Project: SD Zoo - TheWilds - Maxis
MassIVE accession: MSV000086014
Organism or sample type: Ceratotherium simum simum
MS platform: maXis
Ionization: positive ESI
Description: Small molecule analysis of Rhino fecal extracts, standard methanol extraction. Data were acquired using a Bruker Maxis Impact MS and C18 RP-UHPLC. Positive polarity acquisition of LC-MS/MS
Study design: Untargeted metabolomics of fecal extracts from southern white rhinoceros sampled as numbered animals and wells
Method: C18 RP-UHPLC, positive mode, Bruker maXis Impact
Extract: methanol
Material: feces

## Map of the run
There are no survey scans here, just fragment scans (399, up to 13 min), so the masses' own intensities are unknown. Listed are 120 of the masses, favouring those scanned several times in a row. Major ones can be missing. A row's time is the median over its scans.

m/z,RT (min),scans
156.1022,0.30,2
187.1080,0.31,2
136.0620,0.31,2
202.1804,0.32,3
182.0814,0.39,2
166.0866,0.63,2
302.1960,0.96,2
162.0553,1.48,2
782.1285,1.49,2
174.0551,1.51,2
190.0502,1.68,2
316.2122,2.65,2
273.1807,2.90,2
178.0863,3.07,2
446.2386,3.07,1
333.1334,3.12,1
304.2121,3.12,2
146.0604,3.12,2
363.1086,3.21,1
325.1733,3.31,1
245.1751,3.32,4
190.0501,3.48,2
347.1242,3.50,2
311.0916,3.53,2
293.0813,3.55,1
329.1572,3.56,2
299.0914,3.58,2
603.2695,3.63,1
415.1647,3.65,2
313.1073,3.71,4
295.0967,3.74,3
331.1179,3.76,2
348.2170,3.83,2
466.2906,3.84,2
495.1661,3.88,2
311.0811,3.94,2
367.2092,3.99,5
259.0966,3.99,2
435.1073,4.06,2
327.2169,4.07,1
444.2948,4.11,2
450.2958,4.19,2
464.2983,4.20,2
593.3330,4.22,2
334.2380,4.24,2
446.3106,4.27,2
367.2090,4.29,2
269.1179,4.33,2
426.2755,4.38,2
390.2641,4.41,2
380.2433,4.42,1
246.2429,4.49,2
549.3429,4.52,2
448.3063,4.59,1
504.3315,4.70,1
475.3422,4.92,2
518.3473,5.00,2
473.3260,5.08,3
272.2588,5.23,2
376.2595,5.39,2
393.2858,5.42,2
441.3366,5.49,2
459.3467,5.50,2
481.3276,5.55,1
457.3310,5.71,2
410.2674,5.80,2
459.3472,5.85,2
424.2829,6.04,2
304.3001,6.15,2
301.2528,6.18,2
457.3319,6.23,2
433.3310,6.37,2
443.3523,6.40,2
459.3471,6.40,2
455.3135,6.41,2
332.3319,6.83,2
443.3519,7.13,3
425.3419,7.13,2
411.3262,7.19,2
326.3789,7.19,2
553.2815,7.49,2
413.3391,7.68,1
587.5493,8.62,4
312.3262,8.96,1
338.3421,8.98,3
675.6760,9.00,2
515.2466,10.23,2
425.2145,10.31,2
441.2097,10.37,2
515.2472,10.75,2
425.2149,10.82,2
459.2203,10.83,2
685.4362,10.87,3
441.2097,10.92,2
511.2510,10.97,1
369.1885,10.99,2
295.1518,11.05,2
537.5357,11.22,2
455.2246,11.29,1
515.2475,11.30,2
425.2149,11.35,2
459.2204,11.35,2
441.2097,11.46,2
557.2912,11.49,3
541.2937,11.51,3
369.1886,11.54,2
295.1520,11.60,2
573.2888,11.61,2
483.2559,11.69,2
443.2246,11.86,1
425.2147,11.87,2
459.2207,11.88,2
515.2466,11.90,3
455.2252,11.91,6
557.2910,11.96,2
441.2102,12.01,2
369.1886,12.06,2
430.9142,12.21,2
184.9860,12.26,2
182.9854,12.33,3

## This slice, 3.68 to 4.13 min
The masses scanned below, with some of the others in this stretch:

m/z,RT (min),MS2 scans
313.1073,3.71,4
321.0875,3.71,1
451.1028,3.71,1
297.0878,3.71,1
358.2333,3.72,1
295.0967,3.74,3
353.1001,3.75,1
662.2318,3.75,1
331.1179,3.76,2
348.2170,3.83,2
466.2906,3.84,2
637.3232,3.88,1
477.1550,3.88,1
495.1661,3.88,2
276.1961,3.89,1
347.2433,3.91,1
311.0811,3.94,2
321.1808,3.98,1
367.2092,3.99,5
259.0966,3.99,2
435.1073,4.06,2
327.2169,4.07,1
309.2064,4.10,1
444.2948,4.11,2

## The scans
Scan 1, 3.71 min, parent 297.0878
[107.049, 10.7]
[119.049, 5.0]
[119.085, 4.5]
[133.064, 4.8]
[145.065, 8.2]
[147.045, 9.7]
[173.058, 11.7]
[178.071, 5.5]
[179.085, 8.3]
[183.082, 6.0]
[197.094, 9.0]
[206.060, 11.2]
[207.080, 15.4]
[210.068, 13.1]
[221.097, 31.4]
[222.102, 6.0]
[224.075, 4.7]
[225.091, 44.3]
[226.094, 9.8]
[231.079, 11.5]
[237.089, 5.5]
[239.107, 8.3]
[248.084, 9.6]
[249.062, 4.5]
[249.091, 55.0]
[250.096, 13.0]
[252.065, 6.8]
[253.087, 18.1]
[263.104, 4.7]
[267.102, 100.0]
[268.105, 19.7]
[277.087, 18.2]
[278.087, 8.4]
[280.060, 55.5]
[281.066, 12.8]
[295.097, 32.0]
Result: Tentative composition C16H13N2O4+. This scan alone may not settle the call. Some main peaks are unassigned, so the spectrum may be mixed.

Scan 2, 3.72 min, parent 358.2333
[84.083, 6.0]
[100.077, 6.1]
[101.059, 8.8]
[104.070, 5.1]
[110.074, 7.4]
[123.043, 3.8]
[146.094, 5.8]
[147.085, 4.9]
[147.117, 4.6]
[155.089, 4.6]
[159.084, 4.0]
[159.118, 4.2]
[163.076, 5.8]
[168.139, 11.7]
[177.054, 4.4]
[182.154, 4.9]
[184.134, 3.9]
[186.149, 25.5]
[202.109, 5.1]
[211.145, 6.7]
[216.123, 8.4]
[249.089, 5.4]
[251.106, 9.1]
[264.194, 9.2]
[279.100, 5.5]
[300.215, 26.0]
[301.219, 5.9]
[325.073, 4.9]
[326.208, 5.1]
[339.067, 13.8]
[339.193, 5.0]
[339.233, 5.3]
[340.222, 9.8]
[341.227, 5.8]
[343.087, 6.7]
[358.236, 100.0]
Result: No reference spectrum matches. No confident formula. Losses from the precursor: H2O to 340.222, CH4O to 326.208. Small ions: 147.117 C11H15+, 104.070 C4H10NO2+.

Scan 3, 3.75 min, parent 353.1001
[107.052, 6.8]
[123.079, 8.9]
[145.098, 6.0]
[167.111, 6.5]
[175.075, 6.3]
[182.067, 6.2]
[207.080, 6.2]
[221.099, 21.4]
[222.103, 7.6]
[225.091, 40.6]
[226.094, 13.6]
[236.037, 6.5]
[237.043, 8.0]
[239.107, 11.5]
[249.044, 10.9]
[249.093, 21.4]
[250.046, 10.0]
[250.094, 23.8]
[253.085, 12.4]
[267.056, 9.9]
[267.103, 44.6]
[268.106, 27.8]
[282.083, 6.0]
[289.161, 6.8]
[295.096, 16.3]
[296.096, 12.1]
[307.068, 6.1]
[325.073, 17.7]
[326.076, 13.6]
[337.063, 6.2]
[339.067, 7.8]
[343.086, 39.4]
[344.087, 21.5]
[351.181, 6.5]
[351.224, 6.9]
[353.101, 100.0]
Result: Tentative composition C18H18NaO6+. This scan alone may not settle the call.

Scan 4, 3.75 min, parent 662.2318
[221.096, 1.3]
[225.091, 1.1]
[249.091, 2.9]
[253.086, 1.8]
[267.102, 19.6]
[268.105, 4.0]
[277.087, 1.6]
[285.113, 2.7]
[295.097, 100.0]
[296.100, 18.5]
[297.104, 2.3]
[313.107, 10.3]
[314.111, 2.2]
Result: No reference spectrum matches. Formula candidates: C28H40NO17+, score 0.38.

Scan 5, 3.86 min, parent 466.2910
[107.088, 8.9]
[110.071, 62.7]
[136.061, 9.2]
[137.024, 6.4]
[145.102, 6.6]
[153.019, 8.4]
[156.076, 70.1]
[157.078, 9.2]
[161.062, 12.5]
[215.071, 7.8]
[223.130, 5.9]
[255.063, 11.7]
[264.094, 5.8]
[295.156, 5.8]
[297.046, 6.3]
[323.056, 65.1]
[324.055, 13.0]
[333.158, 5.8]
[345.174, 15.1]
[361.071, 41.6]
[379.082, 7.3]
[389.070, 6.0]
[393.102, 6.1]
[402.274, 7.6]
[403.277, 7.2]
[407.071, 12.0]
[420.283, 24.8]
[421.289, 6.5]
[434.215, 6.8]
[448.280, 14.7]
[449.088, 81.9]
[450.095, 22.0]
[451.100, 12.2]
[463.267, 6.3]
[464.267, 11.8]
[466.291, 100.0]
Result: Tentative composition C24H40N3O6+.

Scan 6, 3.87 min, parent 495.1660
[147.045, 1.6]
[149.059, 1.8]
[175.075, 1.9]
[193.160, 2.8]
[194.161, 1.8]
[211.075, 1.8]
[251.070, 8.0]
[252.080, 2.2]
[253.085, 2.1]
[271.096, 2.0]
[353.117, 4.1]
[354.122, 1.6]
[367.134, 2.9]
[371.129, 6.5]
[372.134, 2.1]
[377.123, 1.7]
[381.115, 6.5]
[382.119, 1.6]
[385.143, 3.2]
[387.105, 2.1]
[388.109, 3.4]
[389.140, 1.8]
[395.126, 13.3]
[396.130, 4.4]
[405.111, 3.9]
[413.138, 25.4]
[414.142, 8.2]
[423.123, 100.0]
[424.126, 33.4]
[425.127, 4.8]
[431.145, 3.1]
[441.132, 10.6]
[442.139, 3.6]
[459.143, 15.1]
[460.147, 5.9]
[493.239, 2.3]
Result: Tentative composition C27H27O9+.
Peaks:
- 251.070 C16H11O3+
- 353.117 C24H17O3+
- 371.129 C24H19O4+
- 381.115 C25H17O4+
- 395.126 C26H19O4+
- 413.138 C26H21O5+
- 423.123 C27H19O5+
- 441.132 C27H21O6+ (3 H2O lost)
- 459.143 C27H23O7+ (2 H2O lost)

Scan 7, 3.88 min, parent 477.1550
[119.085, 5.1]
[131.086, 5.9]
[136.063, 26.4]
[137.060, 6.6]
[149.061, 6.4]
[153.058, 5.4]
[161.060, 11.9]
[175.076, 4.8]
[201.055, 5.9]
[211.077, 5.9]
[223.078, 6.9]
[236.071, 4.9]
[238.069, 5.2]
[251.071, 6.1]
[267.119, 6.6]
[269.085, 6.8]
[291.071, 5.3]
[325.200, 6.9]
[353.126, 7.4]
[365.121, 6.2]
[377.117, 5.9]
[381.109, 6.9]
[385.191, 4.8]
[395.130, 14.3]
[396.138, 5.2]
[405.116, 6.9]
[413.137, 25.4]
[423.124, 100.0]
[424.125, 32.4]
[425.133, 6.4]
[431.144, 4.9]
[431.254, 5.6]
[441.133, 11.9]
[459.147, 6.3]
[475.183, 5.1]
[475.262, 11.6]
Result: Tentative composition C27H25O8+.
Peaks:
- 119.085 C9H11+
- 131.086 C10H11+
- 137.060 C8H9O2+
- 161.060 C10H9O2+
- 175.076 C11H11O2+
- 201.055 C12H9O3+
- 251.071 C16H11O3+
- 267.119 C21H15+
- 377.117 C26H17O3+
- 395.130 C26H19O4+
- 413.137 C26H21O5+ (CH2O2 + H2O lost)
- 423.124 C27H19O5+ (3 H2O lost)
- 441.133 C27H21O6+ (2 H2O lost)
- 459.147 C27H23O7+ (H2O lost)

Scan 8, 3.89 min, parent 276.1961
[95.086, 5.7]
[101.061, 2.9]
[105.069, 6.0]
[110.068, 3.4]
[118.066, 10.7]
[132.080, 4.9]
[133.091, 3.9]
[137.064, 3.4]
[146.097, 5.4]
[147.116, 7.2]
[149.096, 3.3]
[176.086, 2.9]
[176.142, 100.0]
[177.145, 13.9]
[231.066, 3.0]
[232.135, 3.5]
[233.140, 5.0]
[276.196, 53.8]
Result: Tentative composition C17H26NO2+. This scan alone may not settle the call.

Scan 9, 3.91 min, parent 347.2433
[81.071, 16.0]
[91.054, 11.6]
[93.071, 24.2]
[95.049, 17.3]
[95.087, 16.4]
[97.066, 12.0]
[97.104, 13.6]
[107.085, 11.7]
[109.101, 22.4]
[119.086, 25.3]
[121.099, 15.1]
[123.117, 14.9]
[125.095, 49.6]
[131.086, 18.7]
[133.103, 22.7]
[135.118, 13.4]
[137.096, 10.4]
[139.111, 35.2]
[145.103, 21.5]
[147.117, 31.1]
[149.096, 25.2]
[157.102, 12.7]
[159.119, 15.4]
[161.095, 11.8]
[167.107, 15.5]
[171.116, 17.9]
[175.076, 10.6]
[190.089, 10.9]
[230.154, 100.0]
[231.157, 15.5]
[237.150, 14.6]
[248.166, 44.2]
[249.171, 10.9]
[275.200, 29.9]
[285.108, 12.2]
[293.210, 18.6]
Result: C18H35O6+; most likely C18H34O6 as [M+H]+. No structure assigned. Likely class: Fatty Acyls. This scan alone may not settle the call.
Peaks:
- 81.071 C6H9+
- 91.054 C7H7+
- 93.071 C7H9+
- 95.049 C6H7O+
- 97.066 C6H9O+
- 107.085 C8H11+
- 109.101 C8H13+
- 119.086 C9H11+
- 123.117 C9H15+
- 125.095 C8H13O+
- 131.086 C10H11+
- 133.103 C10H13+
- 135.118 C10H15+
- 137.096 C9H13O+
- 139.111 C9H15O+
- 147.117 C11H15+
- 149.096 C10H13O+
- 157.102 C12H13+
- 167.107 C10H15O2+
- 171.116 C13H15+
- 175.076 C11H11O2+
- 275.200 C18H27O2+
- 293.210 C18H29O3+ (3 H2O lost)

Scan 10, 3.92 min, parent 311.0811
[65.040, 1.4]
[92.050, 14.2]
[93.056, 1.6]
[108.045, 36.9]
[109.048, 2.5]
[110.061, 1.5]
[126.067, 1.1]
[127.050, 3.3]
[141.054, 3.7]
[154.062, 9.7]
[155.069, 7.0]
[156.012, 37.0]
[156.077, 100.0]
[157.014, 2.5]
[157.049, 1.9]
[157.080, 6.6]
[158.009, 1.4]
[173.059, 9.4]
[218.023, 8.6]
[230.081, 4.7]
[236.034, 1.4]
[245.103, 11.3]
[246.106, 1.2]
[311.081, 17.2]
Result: Likely Sulfadimethoxine, COc1cc(NS(=O)(=O)c2ccc(N)cc2)nc(OC)n1 (C12H14N4O4S, [M+H]+).
Ranked candidates for C12H14N4O4S [M+H]+:
- Sulfadimethoxine, COc1cc(NS(=O)(=O)c2ccc(N)cc2)nc(OC)n1, p=0.79
- sulphamoprine, COc1cc(OC)nc(NS(=O)(=O)c2ccc(N)cc2)n1, p=0.09
- Sulfadoxine, COc1ncnc(NS(=O)(=O)c2ccc(N)cc2)c1OC, p=0.05
- other, p=0.07
Peaks:
- 92.050 C6H6N+ (piece *c1ccc(N)cc1)
- 108.045 C6H6NO+
- 154.062 C6H8N3O2+ (piece *Nc1cc(OC)nc(OC)n1)
- 156.012 C6H6NO2S+ (piece *S(=O)(=O)c1ccc(N)cc1)
- 156.077 C6H10N3O2+ (piece *Nc1cc(OC)nc(OC)n1)
- 218.023 C6H8N3O4S+ (piece *S(=O)(=O)Nc1cc(OC)nc(OC)n1)
- 245.103 C12H13N4O2+ (H2O2S lost)
- 311.081 C12H15N4O4S+ (precursor)

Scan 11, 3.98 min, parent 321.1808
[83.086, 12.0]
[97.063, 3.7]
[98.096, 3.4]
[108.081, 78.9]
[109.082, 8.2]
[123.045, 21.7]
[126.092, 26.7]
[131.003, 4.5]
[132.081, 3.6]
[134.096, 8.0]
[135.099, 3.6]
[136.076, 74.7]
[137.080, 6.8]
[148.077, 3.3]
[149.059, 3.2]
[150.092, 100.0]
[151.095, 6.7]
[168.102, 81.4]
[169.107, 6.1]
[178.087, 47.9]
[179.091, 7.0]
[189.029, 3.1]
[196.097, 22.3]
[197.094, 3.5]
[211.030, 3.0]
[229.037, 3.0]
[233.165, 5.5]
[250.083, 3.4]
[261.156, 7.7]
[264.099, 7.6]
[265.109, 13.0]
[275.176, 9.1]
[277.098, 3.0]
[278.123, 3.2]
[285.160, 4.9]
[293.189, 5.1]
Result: C17H25N2O4+; most likely C17H24N2O4 as [M+H]+. No structure assigned.
Peaks:
- 83.086 C6H11+
- 108.081 C7H10N+
- 126.092 C7H12NO+
- 134.096 C9H12N+
- 136.076 C8H10NO+
- 150.092 C9H12NO+
- 168.102 C9H14NO2+
- 178.087 C10H12NO2+
- 196.097 C10H14NO3+
- 233.165 C14H21N2O+ (C3H4O3 lost)
- 275.176 C16H23N2O2+ (CH2O2 lost)
- 285.160 C17H21N2O2+ (2 H2O lost)

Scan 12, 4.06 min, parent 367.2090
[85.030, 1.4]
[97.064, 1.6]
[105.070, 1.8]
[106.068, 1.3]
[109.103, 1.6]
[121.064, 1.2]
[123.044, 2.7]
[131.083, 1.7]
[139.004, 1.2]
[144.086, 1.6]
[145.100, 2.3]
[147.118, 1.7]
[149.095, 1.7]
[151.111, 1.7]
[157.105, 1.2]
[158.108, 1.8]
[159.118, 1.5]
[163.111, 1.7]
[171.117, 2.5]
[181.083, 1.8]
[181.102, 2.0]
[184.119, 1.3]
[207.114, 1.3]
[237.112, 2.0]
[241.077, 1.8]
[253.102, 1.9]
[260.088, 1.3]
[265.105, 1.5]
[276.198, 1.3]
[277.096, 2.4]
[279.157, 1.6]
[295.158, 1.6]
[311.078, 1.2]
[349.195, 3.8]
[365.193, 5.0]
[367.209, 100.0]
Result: Tentative composition C18H32NaO6+. This scan alone may not settle the call.

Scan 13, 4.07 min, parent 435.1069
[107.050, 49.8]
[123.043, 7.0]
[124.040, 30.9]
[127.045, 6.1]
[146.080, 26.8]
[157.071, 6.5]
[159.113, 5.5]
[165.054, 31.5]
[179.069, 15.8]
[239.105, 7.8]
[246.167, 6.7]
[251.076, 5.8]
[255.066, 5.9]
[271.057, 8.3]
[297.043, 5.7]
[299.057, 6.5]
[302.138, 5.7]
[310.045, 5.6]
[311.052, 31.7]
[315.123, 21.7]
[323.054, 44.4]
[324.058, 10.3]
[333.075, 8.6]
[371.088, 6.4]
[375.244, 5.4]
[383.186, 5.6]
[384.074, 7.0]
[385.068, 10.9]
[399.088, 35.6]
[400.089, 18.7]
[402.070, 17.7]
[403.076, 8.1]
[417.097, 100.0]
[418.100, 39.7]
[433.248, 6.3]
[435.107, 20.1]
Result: C24H19O8+; most likely C24H18O8 as [M+H]+. No structure assigned.
Peaks:
- 107.050 C7H7O+
- 165.054 C9H9O3+
- 179.069 C10H11O3+
- 255.066 C15H11O4+
- 299.057 C16H11O6+
- 323.054 C18H11O6+
- 333.075 C20H13O5+
- 399.088 C24H15O6+ (2 H2O lost)
- 417.097 C24H17O7+ (H2O lost)
- 435.107 C24H19O8+ (precursor)

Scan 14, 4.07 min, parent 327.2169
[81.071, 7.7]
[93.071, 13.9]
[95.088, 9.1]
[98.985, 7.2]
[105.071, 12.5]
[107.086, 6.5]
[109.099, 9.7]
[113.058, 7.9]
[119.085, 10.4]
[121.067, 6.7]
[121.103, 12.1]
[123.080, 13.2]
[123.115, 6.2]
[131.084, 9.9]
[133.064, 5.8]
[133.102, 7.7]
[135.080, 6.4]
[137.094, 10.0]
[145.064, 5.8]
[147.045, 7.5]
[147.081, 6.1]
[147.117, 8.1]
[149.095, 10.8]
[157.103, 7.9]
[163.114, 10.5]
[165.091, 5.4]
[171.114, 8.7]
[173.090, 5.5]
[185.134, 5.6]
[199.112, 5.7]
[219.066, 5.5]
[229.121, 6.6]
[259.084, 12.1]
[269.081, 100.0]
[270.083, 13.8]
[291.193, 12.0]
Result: Tentative composition C18H31O5+. This ion alone may not settle the call. Some main peaks are unassigned, so the spectrum may be mixed.

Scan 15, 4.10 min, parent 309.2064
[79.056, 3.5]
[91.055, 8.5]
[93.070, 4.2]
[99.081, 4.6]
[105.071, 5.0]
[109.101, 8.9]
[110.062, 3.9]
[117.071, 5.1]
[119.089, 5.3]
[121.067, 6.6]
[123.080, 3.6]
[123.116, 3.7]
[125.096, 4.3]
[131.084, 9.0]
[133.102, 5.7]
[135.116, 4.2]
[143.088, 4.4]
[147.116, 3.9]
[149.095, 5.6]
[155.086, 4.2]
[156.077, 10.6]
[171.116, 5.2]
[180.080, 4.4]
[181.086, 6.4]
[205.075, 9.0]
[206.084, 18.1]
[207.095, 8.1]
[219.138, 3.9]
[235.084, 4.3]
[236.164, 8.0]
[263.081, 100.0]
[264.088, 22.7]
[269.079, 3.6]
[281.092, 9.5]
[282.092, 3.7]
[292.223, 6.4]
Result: Tentative composition C18H29O4+. This scan alone may not settle the call. Some main peaks are unassigned, so the spectrum may be mixed.

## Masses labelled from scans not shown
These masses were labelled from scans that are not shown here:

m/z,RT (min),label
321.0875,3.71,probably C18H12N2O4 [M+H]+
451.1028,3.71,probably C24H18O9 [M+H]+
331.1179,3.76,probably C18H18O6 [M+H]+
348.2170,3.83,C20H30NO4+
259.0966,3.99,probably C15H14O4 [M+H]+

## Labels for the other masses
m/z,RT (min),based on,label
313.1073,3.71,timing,probably [M+H-H2O]+ of the molecule that gives 331.1179 (C18H18O6)
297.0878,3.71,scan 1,tentatively C16H13N2O4+ (the spectrum may be mixed)
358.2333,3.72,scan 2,no label
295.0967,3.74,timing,probably [M+H-2H2O]+ of the molecule that gives 331.1179 (C18H18O6)
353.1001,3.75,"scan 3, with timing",probably [M+Na]+ of the molecule that gives 331.1179 (C18H18O6)
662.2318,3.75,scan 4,no label
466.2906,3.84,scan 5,tentatively C24H40N3O6+
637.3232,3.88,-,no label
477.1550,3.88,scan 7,tentatively C27H25O8+
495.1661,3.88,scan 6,tentatively C27H27O9+
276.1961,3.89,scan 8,tentatively C17H26NO2+
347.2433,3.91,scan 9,probably C18H34O6 [M+H]+
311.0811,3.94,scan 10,"likely Sulfadimethoxine, C12H14N4O4S [M+H]+, often an added standard"
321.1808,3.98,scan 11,probably C17H24N2O4 [M+H]+
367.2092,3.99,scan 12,tentatively C18H32NaO6+
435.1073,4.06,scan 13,probably C24H18O8 [M+H]+
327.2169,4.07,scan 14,tentatively C18H31O5+ (the spectrum may be mixed)
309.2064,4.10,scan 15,tentatively C18H29O4+ (the spectrum may be mixed)
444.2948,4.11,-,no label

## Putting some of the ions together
- At 3.76 min, 4 masses probably come from one molecule, C18H18O6: 331.1179 [M+H]+, 353.1001 [M+Na]+, 313.1073 [M+H-H2O]+ and 295.0967 [M+H-2H2O]+.